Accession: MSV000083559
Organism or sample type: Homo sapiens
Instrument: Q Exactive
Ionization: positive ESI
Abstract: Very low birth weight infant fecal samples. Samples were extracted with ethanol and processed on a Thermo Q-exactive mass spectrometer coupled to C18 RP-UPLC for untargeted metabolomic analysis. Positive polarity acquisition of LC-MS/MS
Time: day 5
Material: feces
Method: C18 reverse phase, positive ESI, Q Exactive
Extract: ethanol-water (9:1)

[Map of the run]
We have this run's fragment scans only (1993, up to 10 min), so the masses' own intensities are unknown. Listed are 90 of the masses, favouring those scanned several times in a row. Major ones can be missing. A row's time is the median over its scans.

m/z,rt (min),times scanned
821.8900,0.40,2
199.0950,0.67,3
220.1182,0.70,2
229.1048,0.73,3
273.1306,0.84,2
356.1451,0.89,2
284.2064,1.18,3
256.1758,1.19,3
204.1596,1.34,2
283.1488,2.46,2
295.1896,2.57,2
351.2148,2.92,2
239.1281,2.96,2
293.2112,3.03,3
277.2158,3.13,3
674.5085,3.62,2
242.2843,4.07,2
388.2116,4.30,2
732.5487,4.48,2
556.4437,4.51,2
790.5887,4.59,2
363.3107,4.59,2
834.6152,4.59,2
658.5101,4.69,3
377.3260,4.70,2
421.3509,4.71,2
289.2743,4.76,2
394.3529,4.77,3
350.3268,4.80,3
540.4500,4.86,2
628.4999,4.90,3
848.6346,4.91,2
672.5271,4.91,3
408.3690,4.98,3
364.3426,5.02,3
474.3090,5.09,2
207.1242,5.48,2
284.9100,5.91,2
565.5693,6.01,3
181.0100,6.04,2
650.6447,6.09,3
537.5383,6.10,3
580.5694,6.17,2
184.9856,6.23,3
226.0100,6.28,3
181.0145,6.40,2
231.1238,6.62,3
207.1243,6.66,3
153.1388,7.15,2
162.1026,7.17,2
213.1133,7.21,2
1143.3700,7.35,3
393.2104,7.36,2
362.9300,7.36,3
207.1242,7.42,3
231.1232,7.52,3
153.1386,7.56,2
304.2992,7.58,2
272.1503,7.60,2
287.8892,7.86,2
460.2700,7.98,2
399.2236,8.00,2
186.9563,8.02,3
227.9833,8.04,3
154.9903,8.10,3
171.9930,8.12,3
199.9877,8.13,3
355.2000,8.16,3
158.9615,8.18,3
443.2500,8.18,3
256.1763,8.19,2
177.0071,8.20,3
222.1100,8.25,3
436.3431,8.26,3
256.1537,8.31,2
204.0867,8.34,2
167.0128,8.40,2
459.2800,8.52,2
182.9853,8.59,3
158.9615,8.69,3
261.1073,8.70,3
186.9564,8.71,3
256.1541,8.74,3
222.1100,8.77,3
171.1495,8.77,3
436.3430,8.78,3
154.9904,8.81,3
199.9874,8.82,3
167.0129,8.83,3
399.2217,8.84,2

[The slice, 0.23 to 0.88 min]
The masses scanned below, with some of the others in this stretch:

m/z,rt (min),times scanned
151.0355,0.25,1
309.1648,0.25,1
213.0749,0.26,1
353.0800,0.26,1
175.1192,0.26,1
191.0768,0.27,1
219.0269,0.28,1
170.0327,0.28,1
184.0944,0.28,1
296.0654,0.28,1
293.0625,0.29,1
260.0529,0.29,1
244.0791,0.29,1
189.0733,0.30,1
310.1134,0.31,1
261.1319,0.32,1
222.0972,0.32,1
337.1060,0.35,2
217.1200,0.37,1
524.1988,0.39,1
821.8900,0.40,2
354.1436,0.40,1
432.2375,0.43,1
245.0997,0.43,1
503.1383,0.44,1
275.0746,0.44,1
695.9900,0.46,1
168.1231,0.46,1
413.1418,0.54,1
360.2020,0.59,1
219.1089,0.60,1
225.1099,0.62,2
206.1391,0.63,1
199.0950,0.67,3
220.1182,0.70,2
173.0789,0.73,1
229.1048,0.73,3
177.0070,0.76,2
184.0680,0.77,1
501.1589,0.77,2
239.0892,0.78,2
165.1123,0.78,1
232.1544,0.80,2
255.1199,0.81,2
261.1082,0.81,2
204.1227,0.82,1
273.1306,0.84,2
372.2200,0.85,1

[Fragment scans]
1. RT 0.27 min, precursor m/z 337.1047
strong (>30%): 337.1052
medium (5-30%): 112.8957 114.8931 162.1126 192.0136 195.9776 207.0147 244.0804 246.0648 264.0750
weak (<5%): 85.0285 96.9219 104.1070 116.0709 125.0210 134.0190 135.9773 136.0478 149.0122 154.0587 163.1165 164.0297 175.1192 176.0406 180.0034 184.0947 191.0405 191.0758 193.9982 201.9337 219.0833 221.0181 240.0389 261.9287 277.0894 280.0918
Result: Best ion formula, uncertain: C18H18NaO5+. A better scan would help confirm this.

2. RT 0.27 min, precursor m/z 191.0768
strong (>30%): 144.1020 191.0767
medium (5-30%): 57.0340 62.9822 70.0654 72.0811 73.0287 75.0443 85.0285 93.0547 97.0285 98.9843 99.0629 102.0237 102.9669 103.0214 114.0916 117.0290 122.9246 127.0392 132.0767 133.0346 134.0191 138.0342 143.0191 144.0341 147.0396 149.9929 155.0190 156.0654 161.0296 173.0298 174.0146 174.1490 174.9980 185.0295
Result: Formula: undetermined. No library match.

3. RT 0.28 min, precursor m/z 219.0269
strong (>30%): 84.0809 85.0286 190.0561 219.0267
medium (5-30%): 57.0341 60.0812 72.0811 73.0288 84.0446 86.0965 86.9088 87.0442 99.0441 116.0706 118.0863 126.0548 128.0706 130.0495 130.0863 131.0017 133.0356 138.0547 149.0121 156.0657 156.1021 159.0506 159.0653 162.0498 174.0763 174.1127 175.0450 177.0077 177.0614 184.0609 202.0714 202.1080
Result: Small ions: 130.0495 C5H8NO3+, 85.0286 C4H5O2+, 84.0446 C4H6NO+, 73.0288 C3H5O2+, 57.0341 C3H5O+. Possible markers: 85.0286 (the acylcarnitine marker). Formula: undetermined. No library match.

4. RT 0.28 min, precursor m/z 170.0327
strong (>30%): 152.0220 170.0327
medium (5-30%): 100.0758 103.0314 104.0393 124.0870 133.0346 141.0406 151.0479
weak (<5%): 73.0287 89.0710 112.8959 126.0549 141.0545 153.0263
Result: Neutral losses: H2O to 152.0220. Candidate ion formulas, none certain: C4H9KN3O2+ 0.11. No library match.

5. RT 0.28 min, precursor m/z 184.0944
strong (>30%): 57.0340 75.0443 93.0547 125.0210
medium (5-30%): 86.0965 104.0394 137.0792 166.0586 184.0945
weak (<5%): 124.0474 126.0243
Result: Likely Carnitine, C[N+](C)(C)CC(O)CC(=O)O (C7H15NO3, [M+Na]+).
Candidates, with the chance of each: Carnitine, C[N+](C)(C)CC(O)CC(=O)O as [M+Na]+: 0.74 | C[N+](C)(C)C(CO)CC(=O)[O-] as [M+Na]+ (in silico): 0.03 | other: 0.23
Peaks: m/z 184.0945 C7H15NNaO3+ precursor | m/z 125.0210 C4H6NaO3+ loss of C3H9N | m/z 93.0547 C3H9O3+ loss of C4H6NNa | m/z 86.0965 C5H12N+ loss of C2H3NaO3 | m/z 75.0443 C3H7O2+ loss of C4H8NNaO | m/z 57.0340 C3H5O+ loss of C4H10NNaO2

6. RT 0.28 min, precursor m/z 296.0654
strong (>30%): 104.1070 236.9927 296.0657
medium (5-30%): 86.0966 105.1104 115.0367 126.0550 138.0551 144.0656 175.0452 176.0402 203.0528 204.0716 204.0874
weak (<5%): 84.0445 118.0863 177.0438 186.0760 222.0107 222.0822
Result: Neutral losses: C3H9N to 236.9927. Small ions: 144.0656 C6H10NO3+, 104.1070 C5H14NO+, 86.0966 C5H12N+. Possible markers: 104.1070 (choline), 86.0966 (leucine or isoleucine immonium). Formula: undetermined. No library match.

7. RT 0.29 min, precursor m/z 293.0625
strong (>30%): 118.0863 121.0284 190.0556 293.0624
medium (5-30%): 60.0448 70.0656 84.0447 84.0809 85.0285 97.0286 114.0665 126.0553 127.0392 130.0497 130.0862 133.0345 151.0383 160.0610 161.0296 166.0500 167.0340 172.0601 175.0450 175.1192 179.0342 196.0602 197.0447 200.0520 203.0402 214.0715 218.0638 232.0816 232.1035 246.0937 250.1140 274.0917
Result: Small ions: 130.0497 C5H8NO3+, 85.0285 C4H5O2+, 84.0809 C5H10N+, 84.0447 C4H6NO+, 70.0656 C4H8N+, 60.0448 C2H6NO+. Possible markers: 84.0809 (lysine or pipecolate immonium), 84.0447 (glutamate or glutamine fragment), 70.0656 (proline immonium). Formula: undetermined. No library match.

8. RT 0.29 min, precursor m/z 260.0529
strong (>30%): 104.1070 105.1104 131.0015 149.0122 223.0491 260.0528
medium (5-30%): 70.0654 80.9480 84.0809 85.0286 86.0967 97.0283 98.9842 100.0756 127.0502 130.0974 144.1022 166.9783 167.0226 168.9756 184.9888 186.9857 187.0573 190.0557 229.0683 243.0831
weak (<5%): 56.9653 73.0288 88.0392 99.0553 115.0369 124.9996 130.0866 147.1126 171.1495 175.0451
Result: The ion is C8H15KNO6+. Another ion of the same compound would help confirm this.

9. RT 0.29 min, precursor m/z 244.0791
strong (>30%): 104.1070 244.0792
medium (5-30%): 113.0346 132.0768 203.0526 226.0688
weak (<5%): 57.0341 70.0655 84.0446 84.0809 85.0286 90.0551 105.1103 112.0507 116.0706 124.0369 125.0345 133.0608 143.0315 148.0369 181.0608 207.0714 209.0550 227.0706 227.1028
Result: Best ion formula, uncertain: C8H15NNaO6+.
Peaks: m/z 244.0792 C8H15NNaO6+ precursor | m/z 226.0688 C8H13NNaO5+ loss of H2O | m/z 203.0526 C6H12NaO6+ loss of C2H3N | m/z 143.0315 C4H8NaO4+ loss of C4H7NO2 | m/z 124.0369 C4H7NNaO2+ loss of C4H8O4 | m/z 116.0706 C5H10NO2+ loss of C3H5NaO4 | m/z 104.1070 C5H14NO+ loss of C3HNaO5 | m/z 90.0551 C3H8NO2+ loss of C5H7NaO4 | m/z 85.0286 C4H5O2+ loss of C4H10NNaO4 | m/z 84.0809 C5H10N+ loss of C3H5NaO6 | m/z 84.0446 C4H6NO+ loss of C4H9NaO5 | m/z 70.0655 C4H8N+ loss of C4H7NaO6

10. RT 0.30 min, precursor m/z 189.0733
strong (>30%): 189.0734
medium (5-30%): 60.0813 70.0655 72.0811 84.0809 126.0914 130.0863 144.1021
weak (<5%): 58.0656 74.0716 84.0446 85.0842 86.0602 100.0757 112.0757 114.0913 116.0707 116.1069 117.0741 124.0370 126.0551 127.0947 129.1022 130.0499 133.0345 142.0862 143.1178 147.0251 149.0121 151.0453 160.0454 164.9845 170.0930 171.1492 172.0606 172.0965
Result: Small ions: 130.0499 C5H8NO3+, 116.0707 C5H10NO2+, 84.0809 C5H10N+, 84.0446 C4H6NO+, 74.0716 C2H8N3+, 70.0655 C4H8N+. Possible markers: 84.0809 (lysine or pipecolate immonium), 70.0655 (proline immonium). Formula: undetermined. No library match.

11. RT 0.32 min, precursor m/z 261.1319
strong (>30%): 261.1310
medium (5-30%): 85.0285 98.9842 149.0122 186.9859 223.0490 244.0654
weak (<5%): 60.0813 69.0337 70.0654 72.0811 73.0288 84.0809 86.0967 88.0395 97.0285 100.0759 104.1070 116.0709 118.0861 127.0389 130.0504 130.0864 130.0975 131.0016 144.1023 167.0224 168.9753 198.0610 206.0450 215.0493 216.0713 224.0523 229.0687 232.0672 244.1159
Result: Small ions: 144.1023 C7H14NO2+, 118.0861 C5H12NO2+, 116.0709 C5H10NO2+, 104.1070 C5H14NO+, 88.0395 C3H6NO2+, 86.0967 C5H12N+, 85.0285 C4H5O2+, 84.0809 C5H10N+, 73.0288 C3H5O2+, 72.0811 C4H10N+, 70.0654 C4H8N+, 60.0813 C3H10N+. Possible markers: 104.1070 (choline), 85.0285 (the acylcarnitine marker), 84.0809 (lysine or pipecolate immonium). Formula: undetermined. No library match.

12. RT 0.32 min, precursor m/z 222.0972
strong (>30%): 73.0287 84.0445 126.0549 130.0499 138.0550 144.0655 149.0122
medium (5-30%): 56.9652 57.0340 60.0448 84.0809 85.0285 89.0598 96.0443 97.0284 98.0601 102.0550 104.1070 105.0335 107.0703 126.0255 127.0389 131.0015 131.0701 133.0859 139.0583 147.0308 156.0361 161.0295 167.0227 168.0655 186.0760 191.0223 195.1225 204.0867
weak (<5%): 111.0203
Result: Likely N-acetylglucosamine, CC(=O)NC1C(O)OC(CO)C(O)C1O or a close isomer (C8H15NO6, [M+H]+). Likely class: Organooxygen compounds.
Candidates for C8H15NO6 [M+H]+, with the chance of each: N-acetylglucosamine, CC(=O)NC1C(O)OC(CO)C(O)C1O: 0.48 | N-Acetyl-D-Mannosamine, CC(=O)NC(C=O)C(O)C(O)C(O)CO: 0.12 | other: 0.40
Peaks: m/z 204.0867 C8H14NO5+ loss of H2O | m/z 186.0760 C8H12NO4+ loss of 2 H2O | m/z 168.0655 C8H10NO3+ loss of 3 H2O | m/z 144.0655 C6H10NO3+ loss of C2H6O3 | m/z 138.0550 C7H8NO2+ | m/z 133.0859 C6H13O3+ loss of C2H3NO3 | m/z 131.0701 C6H11O3+ loss of C2H5NO3 | m/z 130.0499 C5H8NO3+ loss of C3H8O3 | m/z 127.0389 C6H7O3+ | m/z 126.0549 C6H8NO2+ | m/z 107.0703 C4H11O3+ loss of C4H5NO3 | m/z 105.0335 C7H5O+ | m/z 104.1070 C5H14NO+ loss of C3H2O5 | m/z 102.0550 C4H8NO2+ loss of C4H8O4 | m/z 98.0601 C5H8NO+ loss of C3H8O5 | m/z 97.0284 C5H5O2+ | m/z 96.0443 C5H6NO+ | m/z 89.0598 C4H9O2+ loss of C4H7NO4 | m/z 85.0285 C4H5O2+ loss of C4H11NO4 | m/z 84.0809 C5H10N+ loss of C3H6O6 | m/z 84.0445 C4H6NO+ loss of C4H10O5 | m/z 73.0287 C3H5O2+ loss of C5H11NO4 | m/z 60.0448 C2H6NO+ loss of C6H10O5 | m/z 57.0340 C3H5O+ loss of C5H11NO5

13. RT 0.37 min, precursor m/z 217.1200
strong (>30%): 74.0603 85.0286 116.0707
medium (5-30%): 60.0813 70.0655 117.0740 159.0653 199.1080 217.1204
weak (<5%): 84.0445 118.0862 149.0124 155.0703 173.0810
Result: Likely formula C9H16N2O4 ([M+H]+, ion C9H17N2O4+).
Peaks: m/z 217.1204 C9H17N2O4+ precursor | m/z 199.1080 C9H15N2O3+ loss of H2O | m/z 159.0653 C7H11O4+ loss of C2H6N2 | m/z 155.0703 C8H11O3+ loss of CH6N2O | m/z 118.0862 C5H12NO2+ loss of C4H5NO2 | m/z 116.0707 C5H10NO2+ loss of C4H7NO2 | m/z 85.0286 C4H5O2+ loss of C5H12N2O2 | m/z 84.0445 C4H6NO+ loss of C5H11NO3 | m/z 74.0603 C3H8NO+ loss of C6H9NO3 | m/z 70.0655 C4H8N+ loss of C5H9NO4 | m/z 60.0813 C3H10N+ loss of C6H7NO4

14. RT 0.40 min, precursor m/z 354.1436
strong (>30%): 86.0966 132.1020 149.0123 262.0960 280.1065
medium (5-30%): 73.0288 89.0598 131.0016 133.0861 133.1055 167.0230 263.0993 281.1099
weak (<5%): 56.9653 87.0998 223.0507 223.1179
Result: Small ions: 89.0598 C4H9O2+, 86.0966 C5H12N+, 73.0288 C3H5O2+. Possible markers: 86.0966 (leucine or isoleucine immonium). Formula: undetermined. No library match.

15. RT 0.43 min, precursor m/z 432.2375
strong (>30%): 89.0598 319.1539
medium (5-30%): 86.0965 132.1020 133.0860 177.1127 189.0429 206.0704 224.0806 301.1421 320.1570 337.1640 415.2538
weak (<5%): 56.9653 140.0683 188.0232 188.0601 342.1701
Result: Small ions: 89.0598 C4H9O2+, 86.0965 C5H12N+. Possible markers: 89.0598 (polyethylene glycol unit). Formula: undetermined. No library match.

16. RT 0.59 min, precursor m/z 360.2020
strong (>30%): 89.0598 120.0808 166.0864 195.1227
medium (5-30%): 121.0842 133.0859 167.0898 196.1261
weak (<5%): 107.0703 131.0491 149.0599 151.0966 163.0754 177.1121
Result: Candidate ion formulas, none certain: C17H30NO7+ 0.72. If C17H30NO7+: peaks explained: 195.1227 C8H19O5+, 177.1121 C8H17O4+, 166.0864 C9H12NO2+, 163.0754 C10H11O2+, 133.0859 C6H13O3+, 89.0598 C4H9O2+. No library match.

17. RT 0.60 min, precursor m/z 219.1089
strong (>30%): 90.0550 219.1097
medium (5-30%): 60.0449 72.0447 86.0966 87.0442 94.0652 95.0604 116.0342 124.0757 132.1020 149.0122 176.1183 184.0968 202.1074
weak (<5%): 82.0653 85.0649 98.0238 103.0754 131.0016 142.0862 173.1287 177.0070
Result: Small ions: 116.0342 C4H6NO3+, 98.0238 C4H4NO2+, 95.0604 C5H7N2+, 94.0652 C6H8N+, 90.0550 C3H8NO2+, 87.0442 C4H7O2+, 86.0966 C5H12N+, 82.0653 C5H8N+, 72.0447 C3H6NO+, 60.0449 C2H6NO+. Formula: undetermined. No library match.

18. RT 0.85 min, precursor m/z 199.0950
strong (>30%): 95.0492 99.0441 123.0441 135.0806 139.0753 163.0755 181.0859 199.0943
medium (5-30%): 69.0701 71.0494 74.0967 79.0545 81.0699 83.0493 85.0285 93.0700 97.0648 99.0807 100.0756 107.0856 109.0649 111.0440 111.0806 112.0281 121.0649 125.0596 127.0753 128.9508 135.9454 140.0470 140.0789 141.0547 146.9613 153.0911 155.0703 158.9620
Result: Small ions: 107.0856 C8H11+, 93.0700 C7H9+, 85.0285 C4H5O2+, 81.0699 C6H9+, 79.0545 C6H7+, 71.0494 C4H7O+, 69.0701 C5H9+. Formula: undetermined. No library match.

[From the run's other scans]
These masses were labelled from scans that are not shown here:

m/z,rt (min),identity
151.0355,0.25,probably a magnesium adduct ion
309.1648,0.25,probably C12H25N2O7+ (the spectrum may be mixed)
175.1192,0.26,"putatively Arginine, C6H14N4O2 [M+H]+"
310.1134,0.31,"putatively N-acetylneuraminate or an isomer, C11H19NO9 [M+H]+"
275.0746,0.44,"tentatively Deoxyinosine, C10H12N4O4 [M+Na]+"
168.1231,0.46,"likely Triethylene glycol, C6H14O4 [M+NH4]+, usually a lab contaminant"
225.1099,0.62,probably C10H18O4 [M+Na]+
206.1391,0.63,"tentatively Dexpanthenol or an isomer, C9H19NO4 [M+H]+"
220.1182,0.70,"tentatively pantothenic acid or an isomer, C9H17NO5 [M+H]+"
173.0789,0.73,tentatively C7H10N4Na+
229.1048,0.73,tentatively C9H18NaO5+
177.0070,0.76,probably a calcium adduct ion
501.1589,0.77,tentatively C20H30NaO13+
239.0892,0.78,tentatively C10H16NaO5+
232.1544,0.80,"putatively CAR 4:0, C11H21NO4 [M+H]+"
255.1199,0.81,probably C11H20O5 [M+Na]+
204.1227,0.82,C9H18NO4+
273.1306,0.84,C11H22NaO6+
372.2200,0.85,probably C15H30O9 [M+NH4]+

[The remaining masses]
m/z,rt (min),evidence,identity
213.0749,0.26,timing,probably [M+K]+ of the molecule that gives 175.1192 (putatively Arginine)
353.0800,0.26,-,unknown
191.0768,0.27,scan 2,unknown
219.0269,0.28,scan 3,unknown
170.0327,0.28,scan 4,unknown
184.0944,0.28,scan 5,"likely Carnitine, C7H15NO3 [M+Na]+"
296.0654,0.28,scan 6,unknown
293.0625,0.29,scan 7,unknown
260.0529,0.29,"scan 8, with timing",probably [M+K]+ of the molecule that gives 222.0972 (likely N-acetylglucosamine or an isomer)
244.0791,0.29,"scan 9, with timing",probably [M+Na]+ of the molecule that gives 222.0972 (likely N-acetylglucosamine or an isomer)
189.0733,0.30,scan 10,unknown
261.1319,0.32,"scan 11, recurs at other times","unknown (perhaps background, or a peak's tail)"
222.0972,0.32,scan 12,"likely N-acetylglucosamine or an isomer, C8H15NO6 [M+H]+"
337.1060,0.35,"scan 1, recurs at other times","tentatively C18H18NaO5+ (perhaps background, or a peak's tail)"
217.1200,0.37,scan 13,probably C9H16N2O4 [M+H]+
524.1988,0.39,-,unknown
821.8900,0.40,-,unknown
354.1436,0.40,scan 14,unknown
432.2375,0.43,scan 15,unknown
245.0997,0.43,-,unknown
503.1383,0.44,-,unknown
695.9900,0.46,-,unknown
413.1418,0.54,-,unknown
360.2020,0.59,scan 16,unknown
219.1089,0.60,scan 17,unknown
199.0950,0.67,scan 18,unknown
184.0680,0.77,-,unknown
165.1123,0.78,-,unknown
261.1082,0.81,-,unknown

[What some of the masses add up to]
- At 0.26 min, 2 masses probably come from one molecule, putatively Arginine (C6H14N4O2): 175.1192 [M+H]+ and 213.0749 [M+K]+.
- At 0.32 min, 3 masses probably come from one molecule, likely N-acetylglucosamine or an isomer (C8H15NO6): 222.0972 [M+H]+, 244.0791 [M+Na]+ and 260.0529 [M+K]+.